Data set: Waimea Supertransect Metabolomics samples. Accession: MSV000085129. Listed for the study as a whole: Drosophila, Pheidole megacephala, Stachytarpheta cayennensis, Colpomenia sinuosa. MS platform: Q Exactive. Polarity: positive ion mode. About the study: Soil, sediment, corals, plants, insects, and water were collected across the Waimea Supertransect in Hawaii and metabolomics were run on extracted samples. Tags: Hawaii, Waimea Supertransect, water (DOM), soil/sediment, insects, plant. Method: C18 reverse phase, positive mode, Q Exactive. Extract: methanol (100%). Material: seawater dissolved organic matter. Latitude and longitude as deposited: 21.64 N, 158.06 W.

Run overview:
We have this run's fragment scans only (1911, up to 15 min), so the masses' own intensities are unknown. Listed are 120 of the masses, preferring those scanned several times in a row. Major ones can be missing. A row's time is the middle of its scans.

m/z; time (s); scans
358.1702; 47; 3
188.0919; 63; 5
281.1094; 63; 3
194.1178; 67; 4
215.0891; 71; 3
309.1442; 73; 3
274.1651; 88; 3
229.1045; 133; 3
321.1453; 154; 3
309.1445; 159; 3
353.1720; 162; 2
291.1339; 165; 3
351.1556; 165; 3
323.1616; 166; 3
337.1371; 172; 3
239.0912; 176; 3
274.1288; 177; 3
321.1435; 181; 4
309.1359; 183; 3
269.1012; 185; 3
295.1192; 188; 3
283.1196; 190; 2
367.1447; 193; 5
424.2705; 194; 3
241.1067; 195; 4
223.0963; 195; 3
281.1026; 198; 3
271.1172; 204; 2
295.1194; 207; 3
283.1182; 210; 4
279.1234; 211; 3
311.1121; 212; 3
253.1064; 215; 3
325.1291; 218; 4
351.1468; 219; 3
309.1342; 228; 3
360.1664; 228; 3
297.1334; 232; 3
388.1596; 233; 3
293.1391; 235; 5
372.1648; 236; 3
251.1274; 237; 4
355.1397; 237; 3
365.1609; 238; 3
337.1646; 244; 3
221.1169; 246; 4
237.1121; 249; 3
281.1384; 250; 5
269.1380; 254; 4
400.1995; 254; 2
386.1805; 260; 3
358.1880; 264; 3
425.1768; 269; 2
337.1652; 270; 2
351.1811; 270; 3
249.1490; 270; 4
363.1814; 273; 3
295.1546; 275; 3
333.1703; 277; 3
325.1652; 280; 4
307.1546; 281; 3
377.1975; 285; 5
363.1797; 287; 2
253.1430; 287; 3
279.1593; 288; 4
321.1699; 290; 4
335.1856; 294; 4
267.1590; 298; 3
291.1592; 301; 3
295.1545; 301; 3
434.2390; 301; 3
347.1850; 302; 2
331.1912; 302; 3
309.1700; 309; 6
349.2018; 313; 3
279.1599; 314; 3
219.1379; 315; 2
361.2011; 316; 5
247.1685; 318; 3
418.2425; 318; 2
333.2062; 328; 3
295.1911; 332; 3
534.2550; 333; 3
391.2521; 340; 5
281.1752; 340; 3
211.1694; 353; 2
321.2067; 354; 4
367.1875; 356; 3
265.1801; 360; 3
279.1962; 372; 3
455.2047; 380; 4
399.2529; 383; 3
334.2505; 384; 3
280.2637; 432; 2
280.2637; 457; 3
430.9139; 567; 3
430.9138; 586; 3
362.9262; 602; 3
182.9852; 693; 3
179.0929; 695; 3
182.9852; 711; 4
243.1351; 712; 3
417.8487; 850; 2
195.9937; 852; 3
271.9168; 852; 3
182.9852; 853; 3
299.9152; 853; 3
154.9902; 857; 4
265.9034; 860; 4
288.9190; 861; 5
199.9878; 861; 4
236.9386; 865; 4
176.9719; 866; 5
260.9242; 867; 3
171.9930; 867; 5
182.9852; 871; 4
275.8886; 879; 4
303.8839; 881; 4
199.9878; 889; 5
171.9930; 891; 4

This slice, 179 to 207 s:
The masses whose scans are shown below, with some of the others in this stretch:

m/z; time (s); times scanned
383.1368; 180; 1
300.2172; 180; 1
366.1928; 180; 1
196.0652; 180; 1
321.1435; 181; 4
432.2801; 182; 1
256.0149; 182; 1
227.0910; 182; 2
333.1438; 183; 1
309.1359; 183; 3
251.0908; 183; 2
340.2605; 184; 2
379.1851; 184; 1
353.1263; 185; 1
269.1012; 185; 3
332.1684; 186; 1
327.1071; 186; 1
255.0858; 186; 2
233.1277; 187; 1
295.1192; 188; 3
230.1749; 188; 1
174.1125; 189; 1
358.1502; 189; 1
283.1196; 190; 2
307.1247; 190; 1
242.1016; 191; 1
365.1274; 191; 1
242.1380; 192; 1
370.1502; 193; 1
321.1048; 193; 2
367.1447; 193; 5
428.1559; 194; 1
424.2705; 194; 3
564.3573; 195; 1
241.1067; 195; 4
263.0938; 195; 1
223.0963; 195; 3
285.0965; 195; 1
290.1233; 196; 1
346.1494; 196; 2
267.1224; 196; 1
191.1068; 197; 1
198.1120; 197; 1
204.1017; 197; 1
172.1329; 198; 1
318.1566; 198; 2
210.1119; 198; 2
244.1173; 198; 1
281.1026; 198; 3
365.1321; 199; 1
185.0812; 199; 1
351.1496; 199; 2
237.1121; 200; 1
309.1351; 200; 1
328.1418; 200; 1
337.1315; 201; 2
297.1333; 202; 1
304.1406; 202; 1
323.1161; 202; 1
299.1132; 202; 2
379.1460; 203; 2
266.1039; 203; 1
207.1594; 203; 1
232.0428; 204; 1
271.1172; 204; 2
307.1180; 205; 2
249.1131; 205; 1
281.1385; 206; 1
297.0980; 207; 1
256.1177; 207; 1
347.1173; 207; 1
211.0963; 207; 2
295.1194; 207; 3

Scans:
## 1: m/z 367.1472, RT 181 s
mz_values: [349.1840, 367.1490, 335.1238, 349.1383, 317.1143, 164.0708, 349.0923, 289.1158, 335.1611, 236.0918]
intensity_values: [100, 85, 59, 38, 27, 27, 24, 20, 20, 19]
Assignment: Mass differences fit H2O to 349.1383.

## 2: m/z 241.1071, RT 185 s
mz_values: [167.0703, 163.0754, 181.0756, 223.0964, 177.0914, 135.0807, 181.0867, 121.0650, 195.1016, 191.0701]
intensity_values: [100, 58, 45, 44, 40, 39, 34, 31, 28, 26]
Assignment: Mass differences fit H2O to 223.0964, CH2O2 to 195.1016, C2H4O2 to 181.0867, CH2O2 + H2O to 177.0914.

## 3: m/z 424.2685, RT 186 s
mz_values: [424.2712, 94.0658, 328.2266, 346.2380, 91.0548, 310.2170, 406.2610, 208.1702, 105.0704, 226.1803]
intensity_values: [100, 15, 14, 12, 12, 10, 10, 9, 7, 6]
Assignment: The ion is C23H38NO6+.
Assigned peaks: 424.2712: C23H38NO6+ (precursor); 406.2610: C23H36NO5+ loss of H2O; 346.2380: C21H32NO3+ loss of C2H6O3; 310.2170: C21H28NO+; 226.1803: C13H24NO2+ loss of C10H14O4; 208.1702: C13H22NO+; 105.0704: C8H9+; 94.0658: C6H8N+; 91.0548: C7H7+

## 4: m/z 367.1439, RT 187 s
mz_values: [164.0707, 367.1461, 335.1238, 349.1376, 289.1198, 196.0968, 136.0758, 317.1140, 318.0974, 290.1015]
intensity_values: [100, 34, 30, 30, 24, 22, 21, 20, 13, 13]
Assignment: Best ion formula, uncertain: C21H20FN2O3+. A better scan would help confirm this.
Assigned peaks: 367.1461: C21H20FN2O3+ (precursor); 349.1376: C21H18FN2O2+ loss of H2O; 196.0968: C10H14NO3+ loss of C11H6FN; 164.0707: C9H10NO2+; 136.0758: C8H10NO+

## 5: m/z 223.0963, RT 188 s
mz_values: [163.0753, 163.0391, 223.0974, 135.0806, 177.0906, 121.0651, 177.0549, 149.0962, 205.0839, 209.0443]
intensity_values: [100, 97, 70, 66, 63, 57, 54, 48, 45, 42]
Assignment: The ion is C12H15O4+.
Assigned peaks: 223.0974: C12H15O4+ (precursor); 177.0549: C10H9O3+ loss of C2H6O; 163.0753: C10H11O2+ loss of C2H4O2; 163.0391: C9H7O3+ loss of C3H8O; 149.0962: C10H13O+ loss of C2H2O3; 135.0806: C9H11O+ loss of C3H4O3; 121.0651: C8H9O+ loss of C4H6O3

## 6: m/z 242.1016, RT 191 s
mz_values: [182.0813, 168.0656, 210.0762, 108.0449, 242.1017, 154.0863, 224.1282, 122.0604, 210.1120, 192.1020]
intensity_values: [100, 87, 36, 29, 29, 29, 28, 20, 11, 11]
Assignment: C11H16NO5+; most likely C11H15NO5 as [M+H]+. No structure assigned.
Assigned peaks: 242.1017: C11H16NO5+ (precursor); 210.0762: C10H12NO4+ loss of CH4O; 182.0813: C9H12NO3+ loss of C2H4O2; 168.0656: C8H10NO3+ loss of C3H6O2; 154.0863: C8H12NO2+ loss of C3H4O3; 122.0604: C7H8NO+ loss of C4H8O4; 108.0449: C6H6NO+ loss of C5H10O4

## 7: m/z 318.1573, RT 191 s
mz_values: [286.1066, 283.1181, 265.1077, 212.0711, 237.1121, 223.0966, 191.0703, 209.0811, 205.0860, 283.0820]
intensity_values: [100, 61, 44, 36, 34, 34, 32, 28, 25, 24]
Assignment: Unassigned.

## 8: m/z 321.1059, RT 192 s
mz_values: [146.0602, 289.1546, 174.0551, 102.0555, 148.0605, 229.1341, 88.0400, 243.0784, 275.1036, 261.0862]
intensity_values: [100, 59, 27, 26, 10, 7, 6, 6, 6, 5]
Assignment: By mass alone: 102.0555 C4H8NO2+, 88.0400 C3H6NO2+.

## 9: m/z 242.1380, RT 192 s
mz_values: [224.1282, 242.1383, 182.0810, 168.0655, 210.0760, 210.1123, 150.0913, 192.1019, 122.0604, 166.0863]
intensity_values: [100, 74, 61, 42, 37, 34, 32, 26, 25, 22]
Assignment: The ion is C12H20NO4+.
Assigned peaks: 242.1383: C12H20NO4+ (precursor); 224.1282: C12H18NO3+ loss of H2O; 210.1123: C11H16NO3+ loss of CH4O; 192.1019: C11H14NO2+; 182.0810: C9H12NO3+ loss of C3H8O; 168.0655: C8H10NO3+ loss of C4H10O; 166.0863: C9H12NO2+ loss of C3H8O2; 150.0913: C9H12NO+ loss of C3H8O3; 122.0604: C7H8NO+ loss of C5H12O3

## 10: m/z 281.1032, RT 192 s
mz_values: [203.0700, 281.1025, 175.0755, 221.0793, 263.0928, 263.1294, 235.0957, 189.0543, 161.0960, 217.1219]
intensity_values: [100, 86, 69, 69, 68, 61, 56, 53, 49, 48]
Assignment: The ion is C14H17O6+.
Assigned peaks: 281.1025: C14H17O6+ (precursor); 263.0928: C14H15O5+ loss of H2O; 175.0755: C11H11O2+ loss of C3H6O4; 161.0960: C11H13O+ loss of C3H4O5

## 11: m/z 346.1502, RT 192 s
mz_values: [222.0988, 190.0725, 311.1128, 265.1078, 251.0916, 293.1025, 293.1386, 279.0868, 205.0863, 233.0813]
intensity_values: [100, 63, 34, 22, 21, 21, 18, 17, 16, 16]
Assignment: Best ion formula, uncertain: C15H24NO8+. This ion alone may not settle the call.
Assigned peaks: 311.1128: C15H19O7+ loss of H2O + NH3; 293.1025: C15H17O6+ loss of 2 H2O + NH3; 279.0868: C14H15O6+; 265.1078: C14H17O5+; 251.0916: C13H15O5+; 233.0813: C13H13O4+; 222.0988: C8H16NO6+ loss of C7H8O2; 205.0863: C12H13O3+; 190.0725: C7H12NO5+ loss of C8H12O3

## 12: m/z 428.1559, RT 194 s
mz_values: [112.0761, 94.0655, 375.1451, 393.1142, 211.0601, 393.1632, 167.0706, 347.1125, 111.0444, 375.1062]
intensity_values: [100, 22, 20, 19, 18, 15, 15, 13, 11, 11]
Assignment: Best ion formula, uncertain: C19H26NO10+. The call may need more than this one scan.
Assigned peaks: 347.1125: C18H19O7+; 211.0601: C10H11O5+; 167.0706: C9H11O3+; 111.0444: C6H7O2+

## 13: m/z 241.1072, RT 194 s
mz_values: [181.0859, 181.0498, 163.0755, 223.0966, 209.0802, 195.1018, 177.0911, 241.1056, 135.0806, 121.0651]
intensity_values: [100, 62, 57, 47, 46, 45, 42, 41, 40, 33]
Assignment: The ion is C12H17O5+.
Assigned peaks: 241.1056: C12H17O5+ (precursor); 223.0966: C12H15O4+ loss of H2O; 195.1018: C11H15O3+ loss of CH2O2; 181.0859: C10H13O3+ loss of C2H4O2; 181.0498: C9H9O4+ loss of C3H8O; 177.0911: C11H13O2+ loss of CH2O2 + H2O; 163.0755: C10H11O2+ loss of C2H6O3; 135.0806: C9H11O+ loss of C3H6O4; 121.0651: C8H9O+ loss of C4H8O4

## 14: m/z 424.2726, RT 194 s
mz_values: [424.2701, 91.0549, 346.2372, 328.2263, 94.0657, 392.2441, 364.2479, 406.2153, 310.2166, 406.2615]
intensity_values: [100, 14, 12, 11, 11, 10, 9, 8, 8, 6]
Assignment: By mass alone: 94.0657 C6H8N+, 91.0549 C7H7+. Often a marker: 91.0549 (benzyl or tropylium); isomers are possible. Tentative formulas, best first: C20H42NO6S+ 0.21.

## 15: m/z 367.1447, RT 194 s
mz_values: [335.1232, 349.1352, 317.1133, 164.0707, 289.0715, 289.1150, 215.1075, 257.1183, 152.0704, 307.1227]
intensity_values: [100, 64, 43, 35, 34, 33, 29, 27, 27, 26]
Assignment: Mass differences fit H2O to 349.1352.

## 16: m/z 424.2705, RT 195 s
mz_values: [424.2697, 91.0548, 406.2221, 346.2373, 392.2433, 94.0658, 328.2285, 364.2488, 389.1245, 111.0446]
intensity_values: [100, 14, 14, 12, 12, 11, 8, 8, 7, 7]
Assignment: C23H38NO6+; most likely C23H37NO6 as [M+H]+. No structure assigned. A better scan would help confirm this.
Assigned peaks: 424.2697: C23H38NO6+ (precursor); 392.2433: C22H34NO5+ loss of CH4O; 364.2488: C21H34NO4+ loss of C2H4O2; 328.2285: C21H30NO2+; 111.0446: C6H7O2+; 94.0658: C6H8N+; 91.0548: C7H7+

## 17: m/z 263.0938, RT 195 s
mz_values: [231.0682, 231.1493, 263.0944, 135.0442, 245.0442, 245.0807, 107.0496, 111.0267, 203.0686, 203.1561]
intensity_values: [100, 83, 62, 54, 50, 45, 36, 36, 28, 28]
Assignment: Mass differences fit CH4O to 231.0682. By mass alone: 107.0496 C7H7O+.

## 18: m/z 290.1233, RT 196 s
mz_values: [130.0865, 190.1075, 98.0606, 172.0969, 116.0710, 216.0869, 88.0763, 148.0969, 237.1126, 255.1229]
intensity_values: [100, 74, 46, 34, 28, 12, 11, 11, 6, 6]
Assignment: Best ion formula, uncertain: C12H20NO7+.
Assigned peaks: 216.0869: C9H14NO5+ loss of C3H6O2; 190.1075: C8H16NO4+ loss of C4H4O3; 172.0969: C8H14NO3+ loss of C4H6O4; 148.0969: C6H14NO3+ loss of C6H6O4; 130.0865: C6H12NO2+ loss of C6H8O5; 116.0710: C5H10NO2+ loss of C7H10O5; 98.0606: C5H8NO+ loss of C7H12O6; 88.0763: C4H10NO+

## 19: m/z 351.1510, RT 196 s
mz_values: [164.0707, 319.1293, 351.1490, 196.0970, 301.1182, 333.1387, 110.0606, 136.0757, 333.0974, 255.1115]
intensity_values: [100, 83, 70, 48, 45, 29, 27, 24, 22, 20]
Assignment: By mass alone: 110.0606 C6H8NO+.

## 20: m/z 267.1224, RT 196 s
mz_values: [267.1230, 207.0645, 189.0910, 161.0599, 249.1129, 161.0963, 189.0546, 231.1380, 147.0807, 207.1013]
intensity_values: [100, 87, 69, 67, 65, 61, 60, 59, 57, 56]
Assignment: The ion is C14H19O5+.
Assigned peaks: 267.1230: C14H19O5+ (precursor); 249.1129: C14H17O4+ loss of H2O; 189.0910: C12H13O2+ loss of C2H6O3; 189.0546: C11H9O3+; 161.0963: C11H13O+ loss of C3H6O4; 161.0599: C10H9O2+ loss of C4H10O3; 147.0807: C10H11O+ loss of C4H8O4

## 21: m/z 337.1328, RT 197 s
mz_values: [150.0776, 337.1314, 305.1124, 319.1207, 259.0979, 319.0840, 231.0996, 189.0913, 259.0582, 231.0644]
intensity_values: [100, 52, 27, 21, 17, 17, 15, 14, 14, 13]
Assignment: No confident match or formula.

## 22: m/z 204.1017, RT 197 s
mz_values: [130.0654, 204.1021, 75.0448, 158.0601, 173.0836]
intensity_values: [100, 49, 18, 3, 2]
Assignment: The ion is C12H14NO2+.
Assigned peaks: 204.1021: C12H14NO2+ (precursor); 130.0654: C9H8N+ loss of C3H6O2; 75.0448: C3H7O2+ loss of C9H7N

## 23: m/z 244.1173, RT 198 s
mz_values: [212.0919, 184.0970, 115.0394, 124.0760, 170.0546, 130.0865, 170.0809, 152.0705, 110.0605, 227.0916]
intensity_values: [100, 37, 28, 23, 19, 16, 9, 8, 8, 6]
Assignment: C11H18NO5+; most likely C11H17NO5 as [M+H]+. No structure assigned. Likely class: Carboxylic acids and derivatives.
Structure candidates for C11H17NO5 [M+H]+, most likely first: 27% methyl 1-(4-methoxy-4-oxobutanoyl)pyrrolidine-2-carboxylate, COC(=O)CCC(=O)N1CCCC1C(=O)OC; 73% not listed
Assigned peaks: 227.0916: C11H15O5+ loss of NH3; 212.0919: C10H14NO4+ loss of CH4O; 184.0970: C9H14NO3+ loss of C2H4O2; 170.0809: C8H12NO3+ loss of C3H6O2; 152.0705: C8H10NO2+ loss of C3H8O3; 130.0865: C6H12NO2+ loss of C5H6O3; 124.0760: C7H10NO+ loss of C4H8O4; 115.0394: C5H7O3+ loss of C6H11NO2; 110.0605: C6H8NO+ loss of C5H10O4

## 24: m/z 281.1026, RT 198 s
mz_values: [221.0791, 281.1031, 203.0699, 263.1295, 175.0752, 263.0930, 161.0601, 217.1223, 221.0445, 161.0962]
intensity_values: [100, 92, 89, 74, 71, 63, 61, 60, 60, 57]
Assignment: The ion is C14H17O6+.
Assigned peaks: 281.1031: C14H17O6+ (precursor); 263.0930: C14H15O5+ loss of H2O; 221.0445: C11H9O5+ loss of C3H8O; 175.0752: C11H11O2+ loss of C3H6O4; 161.0962: C11H13O+ loss of C3H4O5; 161.0601: C10H9O2+ loss of C4H8O4

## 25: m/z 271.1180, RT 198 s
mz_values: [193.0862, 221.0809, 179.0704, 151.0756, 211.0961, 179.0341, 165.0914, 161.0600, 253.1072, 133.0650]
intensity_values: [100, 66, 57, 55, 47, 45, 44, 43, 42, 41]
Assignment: The ion is C13H19O6+.
Assigned peaks: 253.1072: C13H17O5+ loss of H2O; 221.0809: C12H13O4+; 193.0862: C11H13O3+ loss of C2H6O3; 179.0704: C10H11O3+ loss of C3H8O3; 165.0914: C10H13O2+ loss of C3H6O4; 161.0600: C10H9O2+; 151.0756: C9H11O2+ loss of C4H8O4; 133.0650: C9H9O+ loss of C4H10O5

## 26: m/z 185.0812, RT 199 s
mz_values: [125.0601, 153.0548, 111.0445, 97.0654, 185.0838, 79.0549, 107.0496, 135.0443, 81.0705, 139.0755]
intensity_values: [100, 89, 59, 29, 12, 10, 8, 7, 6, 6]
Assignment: The ion is C9H13O4+.
Assigned peaks: 185.0838: C9H13O4+ (precursor); 153.0548: C8H9O3+ loss of CH4O; 139.0755: C8H11O2+ loss of CH2O2; 135.0443: C8H7O2+; 125.0601: C7H9O2+ loss of C2H4O2; 111.0445: C6H7O2+ loss of C3H6O2; 107.0496: C7H7O+ loss of C2H6O3; 97.0654: C6H9O+ loss of C3H4O3; 81.0705: C6H9+ loss of C3H4O4; 79.0549: C6H7+ loss of C3H6O4

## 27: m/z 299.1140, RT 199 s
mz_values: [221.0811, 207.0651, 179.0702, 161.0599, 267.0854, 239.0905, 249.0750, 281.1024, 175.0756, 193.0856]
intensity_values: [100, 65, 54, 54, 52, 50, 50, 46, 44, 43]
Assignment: C14H19O7+; most likely C14H18O7 as [M+H]+. No structure assigned.
Assigned peaks: 281.1024: C14H17O6+ loss of H2O; 221.0811: C12H13O4+ loss of C2H6O3; 207.0651: C11H11O4+ loss of C3H8O3; 179.0702: C10H11O3+ loss of C4H8O4; 175.0756: C11H11O2+ loss of C3H8O5; 161.0599: C10H9O2+ loss of C4H10O5

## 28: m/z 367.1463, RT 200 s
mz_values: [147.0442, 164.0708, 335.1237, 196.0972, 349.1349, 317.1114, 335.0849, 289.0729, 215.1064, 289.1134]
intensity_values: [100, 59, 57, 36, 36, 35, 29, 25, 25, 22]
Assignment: Tentative formulas, best first: C15H24N2NaO7+ 0.19.

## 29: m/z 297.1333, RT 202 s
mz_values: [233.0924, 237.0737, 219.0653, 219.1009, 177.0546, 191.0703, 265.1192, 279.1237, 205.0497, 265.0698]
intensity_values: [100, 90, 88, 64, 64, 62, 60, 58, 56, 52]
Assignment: C15H21O6+; most likely C15H20O6 as [M+H]+. No structure assigned.
Assigned peaks: 279.1237: C15H19O5+ loss of H2O; 219.0653: C12H11O4+; 191.0703: C11H11O3+ loss of C4H10O3; 177.0546: C10H9O3+ loss of C5H12O3

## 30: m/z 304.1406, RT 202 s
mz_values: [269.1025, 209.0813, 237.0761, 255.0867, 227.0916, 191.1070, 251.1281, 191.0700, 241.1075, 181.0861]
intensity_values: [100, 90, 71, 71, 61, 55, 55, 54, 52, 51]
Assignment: C13H22NO7+; most likely C13H18O7 as [M+NH4]+. No structure assigned.
Assigned peaks: 269.1025: C13H17O6+ loss of H2O + NH3; 255.0867: C12H15O6+; 241.1075: C12H17O5+ loss of CH5NO2; 237.0761: C12H13O5+; 227.0916: C11H15O5+ loss of C2H7NO2; 209.0813: C11H13O4+; 191.1070: C12H15O2+; 181.0861: C10H13O3+ loss of C3H9NO4

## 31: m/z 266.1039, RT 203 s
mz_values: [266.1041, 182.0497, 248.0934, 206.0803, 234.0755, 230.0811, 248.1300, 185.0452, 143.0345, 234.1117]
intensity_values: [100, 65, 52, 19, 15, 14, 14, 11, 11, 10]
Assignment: Likely calcium adduct ion: CaC12H20NO3+.

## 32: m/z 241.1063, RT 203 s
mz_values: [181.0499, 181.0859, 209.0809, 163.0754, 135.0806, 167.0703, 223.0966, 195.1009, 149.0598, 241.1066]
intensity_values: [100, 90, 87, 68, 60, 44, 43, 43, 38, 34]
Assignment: The ion is C12H17O5+.
Assigned peaks: 241.1066: C12H17O5+ (precursor); 223.0966: C12H15O4+ loss of H2O; 209.0809: C11H13O4+ loss of CH4O; 181.0859: C10H13O3+ loss of C2H4O2; 181.0499: C9H9O4+ loss of C3H8O; 167.0703: C9H11O3+ loss of C3H6O2; 163.0754: C10H11O2+ loss of C2H6O3; 149.0598: C9H9O2+ loss of C3H8O3; 135.0806: C9H11O+ loss of C3H6O4

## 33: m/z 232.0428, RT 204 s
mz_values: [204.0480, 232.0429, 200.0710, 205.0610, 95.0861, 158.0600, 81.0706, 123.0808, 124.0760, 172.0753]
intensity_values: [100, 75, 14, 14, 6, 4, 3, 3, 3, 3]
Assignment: Best ion formula, uncertain: C12H10NO2S+.
Structure candidates for C12H9NO2S [M+H]+, most likely first: 17% 5-phenylsulfanylpyridine-2-carboxylic acid, O=C(O)c1ccc(Sc2ccccc2)cn1; 13% 4-phenylsulfanylpyridine-2-carboxylic acid, O=C(O)c1cc(Sc2ccccc2)ccn1; 70% not listed
Assigned peaks: 232.0429: C12H10NO2S+ (precursor); 204.0480: C11H10NOS+ loss of CO; 200.0710: C12H10NO2+ loss of S; 158.0600: C10H8NO+ loss of C2H2OS

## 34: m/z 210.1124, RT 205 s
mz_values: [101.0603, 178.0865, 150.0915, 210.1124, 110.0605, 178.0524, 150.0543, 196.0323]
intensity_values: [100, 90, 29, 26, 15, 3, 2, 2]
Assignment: C11H16NO3+; most likely C11H15NO3 as [M+H]+. No structure assigned.
Assigned peaks: 210.1124: C11H16NO3+ (precursor); 178.0865: C10H12NO2+ loss of CH4O; 150.0915: C9H12NO+ loss of C2H4O2; 110.0605: C6H8NO+ loss of C5H8O2; 101.0603: C5H9O2+ loss of C6H7NO

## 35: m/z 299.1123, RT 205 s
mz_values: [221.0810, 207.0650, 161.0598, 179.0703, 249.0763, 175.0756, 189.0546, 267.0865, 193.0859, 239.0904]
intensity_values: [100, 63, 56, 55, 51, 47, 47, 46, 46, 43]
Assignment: The ion is C14H19O7+.
Assigned peaks: 267.0865: C13H15O6+ loss of CH4O; 249.0763: C13H13O5+; 221.0810: C12H13O4+ loss of C2H6O3; 193.0859: C11H13O3+ loss of C3H6O4; 189.0546: C11H9O3+; 179.0703: C10H11O3+ loss of C4H8O4; 175.0756: C11H11O2+ loss of C3H8O5; 161.0598: C10H9O2+ loss of C4H10O5

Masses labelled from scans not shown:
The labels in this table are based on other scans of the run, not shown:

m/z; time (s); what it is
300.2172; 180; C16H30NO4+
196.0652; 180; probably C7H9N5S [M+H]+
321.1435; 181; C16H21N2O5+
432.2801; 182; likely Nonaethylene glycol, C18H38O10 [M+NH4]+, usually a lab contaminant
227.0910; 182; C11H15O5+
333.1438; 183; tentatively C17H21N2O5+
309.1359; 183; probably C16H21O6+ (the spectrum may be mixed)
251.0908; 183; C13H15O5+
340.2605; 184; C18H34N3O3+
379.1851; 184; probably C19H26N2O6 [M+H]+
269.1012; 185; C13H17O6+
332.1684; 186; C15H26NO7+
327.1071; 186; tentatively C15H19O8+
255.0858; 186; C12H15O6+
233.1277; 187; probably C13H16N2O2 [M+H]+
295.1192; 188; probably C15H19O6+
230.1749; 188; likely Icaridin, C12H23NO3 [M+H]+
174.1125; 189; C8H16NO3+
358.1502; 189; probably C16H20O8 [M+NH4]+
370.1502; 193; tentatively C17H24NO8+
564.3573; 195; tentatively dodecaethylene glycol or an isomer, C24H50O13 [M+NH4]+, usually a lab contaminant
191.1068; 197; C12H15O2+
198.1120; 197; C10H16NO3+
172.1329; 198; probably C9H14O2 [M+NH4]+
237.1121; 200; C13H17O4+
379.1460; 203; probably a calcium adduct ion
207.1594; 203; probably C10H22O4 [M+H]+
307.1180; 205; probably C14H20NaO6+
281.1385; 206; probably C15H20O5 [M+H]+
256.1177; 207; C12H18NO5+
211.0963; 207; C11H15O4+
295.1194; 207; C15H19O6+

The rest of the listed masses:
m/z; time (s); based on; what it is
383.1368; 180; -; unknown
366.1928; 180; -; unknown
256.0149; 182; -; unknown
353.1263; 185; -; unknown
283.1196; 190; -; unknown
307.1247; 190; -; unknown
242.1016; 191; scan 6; probably C11H15NO5 [M+H]+
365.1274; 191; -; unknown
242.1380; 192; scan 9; C12H20NO4+
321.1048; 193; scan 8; unknown
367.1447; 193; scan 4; tentatively C21H20FN2O3+
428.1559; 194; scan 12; tentatively C19H26NO10+
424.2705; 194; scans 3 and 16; probably C23H37NO6 [M+H]+
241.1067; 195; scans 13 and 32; C12H17O5+
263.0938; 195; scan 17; unknown
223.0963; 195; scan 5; C12H15O4+
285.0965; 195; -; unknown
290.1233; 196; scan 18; tentatively C12H20NO7+
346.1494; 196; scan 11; tentatively C15H24NO8+
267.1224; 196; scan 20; C14H19O5+
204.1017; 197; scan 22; C12H14NO2+
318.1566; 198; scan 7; unknown
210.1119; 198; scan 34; probably C11H15NO3 [M+H]+
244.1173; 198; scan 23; probably C11H17NO5 [M+H]+
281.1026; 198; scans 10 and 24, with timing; probably [M+H-H2O]+ of the molecule that gives 299.1132 (C14H18O7)
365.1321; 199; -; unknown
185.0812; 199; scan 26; C9H13O4+
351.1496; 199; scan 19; unknown
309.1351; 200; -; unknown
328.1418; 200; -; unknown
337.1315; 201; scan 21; unknown
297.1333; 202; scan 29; probably C15H20O6 [M+H]+
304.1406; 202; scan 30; probably C13H18O7 [M+NH4]+
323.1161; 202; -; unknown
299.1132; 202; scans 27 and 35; probably C14H18O7 [M+H]+
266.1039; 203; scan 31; probably a calcium adduct ion
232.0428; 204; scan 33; tentatively C12H10NO2S+
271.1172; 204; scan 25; C13H19O6+
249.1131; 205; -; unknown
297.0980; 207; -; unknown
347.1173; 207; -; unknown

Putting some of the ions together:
- At 202 s, 2 masses probably come from one molecule, C14H18O7: 299.1132 [M+H]+ and 281.1026 [M+H-H2O]+.